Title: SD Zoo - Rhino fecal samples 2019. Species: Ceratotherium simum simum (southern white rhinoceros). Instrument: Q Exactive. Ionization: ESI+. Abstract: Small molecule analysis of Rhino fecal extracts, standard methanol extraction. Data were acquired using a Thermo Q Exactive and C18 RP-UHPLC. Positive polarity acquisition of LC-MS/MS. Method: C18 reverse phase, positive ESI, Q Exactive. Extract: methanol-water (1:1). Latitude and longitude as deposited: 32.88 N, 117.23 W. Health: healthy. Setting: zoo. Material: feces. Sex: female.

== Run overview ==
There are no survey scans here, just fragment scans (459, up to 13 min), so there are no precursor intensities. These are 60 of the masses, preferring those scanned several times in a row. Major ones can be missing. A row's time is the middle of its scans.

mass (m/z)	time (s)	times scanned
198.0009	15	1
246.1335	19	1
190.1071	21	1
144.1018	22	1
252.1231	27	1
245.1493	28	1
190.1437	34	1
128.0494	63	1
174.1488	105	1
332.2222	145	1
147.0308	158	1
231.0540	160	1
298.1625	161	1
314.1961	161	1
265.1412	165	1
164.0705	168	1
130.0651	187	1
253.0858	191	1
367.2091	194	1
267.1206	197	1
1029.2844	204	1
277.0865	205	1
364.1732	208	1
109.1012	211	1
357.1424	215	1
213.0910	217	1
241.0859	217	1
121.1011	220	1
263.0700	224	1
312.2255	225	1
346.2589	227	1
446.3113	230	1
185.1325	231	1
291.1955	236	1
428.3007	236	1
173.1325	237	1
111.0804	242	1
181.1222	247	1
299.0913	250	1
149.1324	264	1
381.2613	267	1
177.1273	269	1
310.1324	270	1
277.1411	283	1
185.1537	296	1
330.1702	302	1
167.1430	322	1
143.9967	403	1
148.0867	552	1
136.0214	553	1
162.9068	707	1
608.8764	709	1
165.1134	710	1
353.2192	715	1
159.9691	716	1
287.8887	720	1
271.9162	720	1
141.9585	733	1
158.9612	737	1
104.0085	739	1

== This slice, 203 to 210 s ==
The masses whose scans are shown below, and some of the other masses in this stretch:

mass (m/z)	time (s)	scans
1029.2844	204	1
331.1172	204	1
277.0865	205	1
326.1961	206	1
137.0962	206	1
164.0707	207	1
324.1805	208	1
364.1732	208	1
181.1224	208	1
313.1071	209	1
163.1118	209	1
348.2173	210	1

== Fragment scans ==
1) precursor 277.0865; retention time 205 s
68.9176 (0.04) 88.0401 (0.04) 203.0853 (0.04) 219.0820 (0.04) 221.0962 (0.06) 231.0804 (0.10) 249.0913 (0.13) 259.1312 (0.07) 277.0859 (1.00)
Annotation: Ion formula C18H13O3+; adduct and structure open. Estimated probability 1.00.
Ranked candidates:
- 3,6-diphenylbenzene-1,2,4,5-tetrol, Oc1c(O)c(-c2ccccc2)c(O)c(O)c1-c1ccccc1 as [M+H-H2O]+: 0.12
- Tanshinone I, Cc1coc2c1C(=O)C(=O)c1c-2ccc2c(C)cccc12 as [M+H]+: 0.04
- other: 0.84
Peak formulas, by exact mass:
- 277.0859: C18H13O3+ (precursor)
- 249.0913: C17H13O2+ (loss of CO)
- 231.0804: C17H11O+ (loss of CH2O2)
- 221.0962: C16H13O+ (loss of C2O2)
- 203.0853: C16H11+ (loss of C2H2O3)

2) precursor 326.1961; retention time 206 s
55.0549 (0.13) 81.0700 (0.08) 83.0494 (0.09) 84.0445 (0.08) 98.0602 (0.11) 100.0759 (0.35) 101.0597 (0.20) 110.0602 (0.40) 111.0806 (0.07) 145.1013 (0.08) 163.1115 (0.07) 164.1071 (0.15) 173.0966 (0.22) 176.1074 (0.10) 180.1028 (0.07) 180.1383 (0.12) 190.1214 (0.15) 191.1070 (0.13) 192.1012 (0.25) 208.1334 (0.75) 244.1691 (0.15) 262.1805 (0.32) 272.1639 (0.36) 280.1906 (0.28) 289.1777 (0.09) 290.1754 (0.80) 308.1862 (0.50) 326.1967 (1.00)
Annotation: Ion formula C17H28NO5+; adduct and structure open. Estimated probability 0.99.
Peak formulas, by exact mass:
- 326.1967: C17H28NO5+ (precursor)
- 308.1862: C17H26NO4+ (loss of H2O)
- 290.1754: C17H24NO3+ (loss of 2 H2O)
- 280.1906: C16H26NO3+ (loss of CH2O2)
- 272.1639: C17H22NO2+ (loss of 3 H2O)
- 262.1805: C16H24NO2+ (loss of CH2O2 + H2O)
- 244.1691: C16H22NO+
- 208.1334: C12H18NO2+
- 192.1012: C11H14NO2+
- 191.1070: C12H15O2+
- 180.1383: C11H18NO+
- 180.1028: C10H14NO2+
- 176.1074: C11H14NO+
- 173.0966: C12H13O+
- 164.1071: C10H14NO+
- 163.1115: C11H15O+
- 145.1013: C11H13+
- 111.0806: C7H11O+
- 110.0602: C6H8NO+
- 101.0597: C5H9O2+
- 100.0759: C5H10NO+
- 98.0602: C5H8NO+
- 84.0445: C4H6NO+
- 83.0494: C5H7O+
- 81.0700: C6H9+
- 55.0549: C4H7+

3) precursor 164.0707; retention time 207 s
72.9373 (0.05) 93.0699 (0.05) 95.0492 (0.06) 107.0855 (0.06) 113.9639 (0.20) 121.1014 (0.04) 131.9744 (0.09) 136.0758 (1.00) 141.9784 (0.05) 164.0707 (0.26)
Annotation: Ion formula C9H10NO2+; adduct and structure open. Estimated probability 0.98.
Ranked candidates for C9H11NO3 [M+H-H2O]+:
- Tyrosine, NC(Cc1ccc(O)cc1)C(=O)O: 0.15
- 2-(2-imino-6-oxocyclohexylidene)propanoic acid, CC(C(=O)O)=C1C(=N)CCCC1=O: 0.05
- CC(=O)c1c(CO)cnc(C)c1O: 0.04
- 3-Hydroxyphenylalanine, NC(Cc1cccc(O)c1)C(=O)O: 0.03
- other: 0.73
Peak formulas, by exact mass:
- 164.0707: C9H10NO2+ (precursor)
- 136.0758: C8H10NO+ (loss of CO)
- 95.0492: C6H7O+ (loss of C3H3NO)
- 93.0699: C7H9+ (loss of C2HNO2)

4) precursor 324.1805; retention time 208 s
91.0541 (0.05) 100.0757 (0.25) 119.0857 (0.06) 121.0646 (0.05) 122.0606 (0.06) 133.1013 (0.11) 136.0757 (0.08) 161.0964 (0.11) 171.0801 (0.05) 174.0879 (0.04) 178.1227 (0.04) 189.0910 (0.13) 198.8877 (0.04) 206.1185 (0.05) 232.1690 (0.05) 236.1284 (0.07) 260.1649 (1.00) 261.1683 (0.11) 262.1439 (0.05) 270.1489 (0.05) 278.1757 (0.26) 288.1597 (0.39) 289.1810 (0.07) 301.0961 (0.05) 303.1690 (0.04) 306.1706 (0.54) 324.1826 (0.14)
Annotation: Ion formula C17H26NO5+; adduct and structure open. Estimated probability 1.00.
Peak formulas, by exact mass:
- 324.1826: C17H26NO5+ (precursor)
- 306.1706: C17H24NO4+ (loss of H2O)
- 288.1597: C17H22NO3+ (loss of 2 H2O)
- 278.1757: C16H24NO3+ (loss of CH2O2)
- 270.1489: C17H20NO2+ (loss of 3 H2O)
- 262.1439: C15H20NO3+ (loss of C2H6O2)
- 260.1649: C16H22NO2+ (loss of CH2O2 + H2O)
- 236.1284: C13H18NO3+ (loss of C4H8O2)
- 232.1690: C15H22NO+ (loss of C2H4O4)
- 206.1185: C12H16NO2+
- 189.0910: C12H13O2+
- 178.1227: C11H16NO+
- 171.0801: C12H11O+
- 161.0964: C11H13O+
- 136.0757: C8H10NO+
- 133.1013: C10H13+
- 122.0606: C7H8NO+
- 121.0646: C8H9O+
- 119.0857: C9H11+
- 100.0757: C5H10NO+
- 91.0541: C7H7+

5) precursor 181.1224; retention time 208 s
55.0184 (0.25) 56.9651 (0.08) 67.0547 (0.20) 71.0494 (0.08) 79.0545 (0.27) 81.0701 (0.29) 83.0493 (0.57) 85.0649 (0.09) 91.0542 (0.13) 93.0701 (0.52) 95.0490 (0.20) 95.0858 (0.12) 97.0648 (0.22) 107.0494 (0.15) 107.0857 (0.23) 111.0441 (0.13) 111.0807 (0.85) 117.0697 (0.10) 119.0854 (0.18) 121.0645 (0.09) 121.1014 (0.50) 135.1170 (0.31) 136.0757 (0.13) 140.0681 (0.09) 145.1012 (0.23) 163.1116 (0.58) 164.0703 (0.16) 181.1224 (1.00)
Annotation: Ion formula C11H17O2+; adduct and structure open. Estimated probability 1.00.
Peak formulas, by exact mass:
- 181.1224: C11H17O2+ (precursor)
- 163.1116: C11H15O+ (loss of H2O)
- 145.1012: C11H13+ (loss of 2 H2O)
- 135.1170: C10H15+ (loss of CH2O2)
- 121.1014: C9H13+ (loss of C2H4O2)
- 121.0645: C8H9O+ (loss of C3H8O)
- 119.0854: C9H11+ (loss of C2H6O2)
- 117.0697: C9H9+
- 111.0807: C7H11O+ (loss of C4H6O)
- 111.0441: C6H7O2+ (loss of C5H10)
- 107.0857: C8H11+ (loss of C3H6O2)
- 107.0494: C7H7O+ (loss of C4H10O)
- 97.0648: C6H9O+ (loss of C5H8O)
- 95.0858: C7H11+ (loss of C4H6O2)
- 95.0490: C6H7O+ (loss of C5H10O)
- 93.0701: C7H9+ (loss of C4H8O2)
- 91.0542: C7H7+ (loss of C4H10O2)
- 85.0649: C5H9O+ (loss of C6H8O)
- 83.0493: C5H7O+ (loss of C6H10O)
- 81.0701: C6H9+
- 79.0545: C6H7+
- 71.0494: C4H7O+
- 67.0547: C5H7+
- 55.0184: C3H3O+

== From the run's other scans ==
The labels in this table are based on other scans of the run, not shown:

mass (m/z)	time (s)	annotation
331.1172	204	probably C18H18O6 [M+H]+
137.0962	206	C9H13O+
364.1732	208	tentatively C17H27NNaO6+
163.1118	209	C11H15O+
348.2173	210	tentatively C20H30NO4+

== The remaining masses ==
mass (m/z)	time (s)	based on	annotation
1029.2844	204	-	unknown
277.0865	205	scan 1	C18H13O3+
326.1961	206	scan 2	C17H28NO5+
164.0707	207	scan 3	C9H10NO2+
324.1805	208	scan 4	C17H26NO5+
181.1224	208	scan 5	C11H17O2+
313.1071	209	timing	probably [M+H-H2O]+ of the molecule that gives 331.1172 (C18H18O6)

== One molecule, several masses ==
- At 204 s, 2 masses probably come from one molecule, C18H18O6: 331.1172 [M+H]+ and 313.1071 [M+H-H2O]+.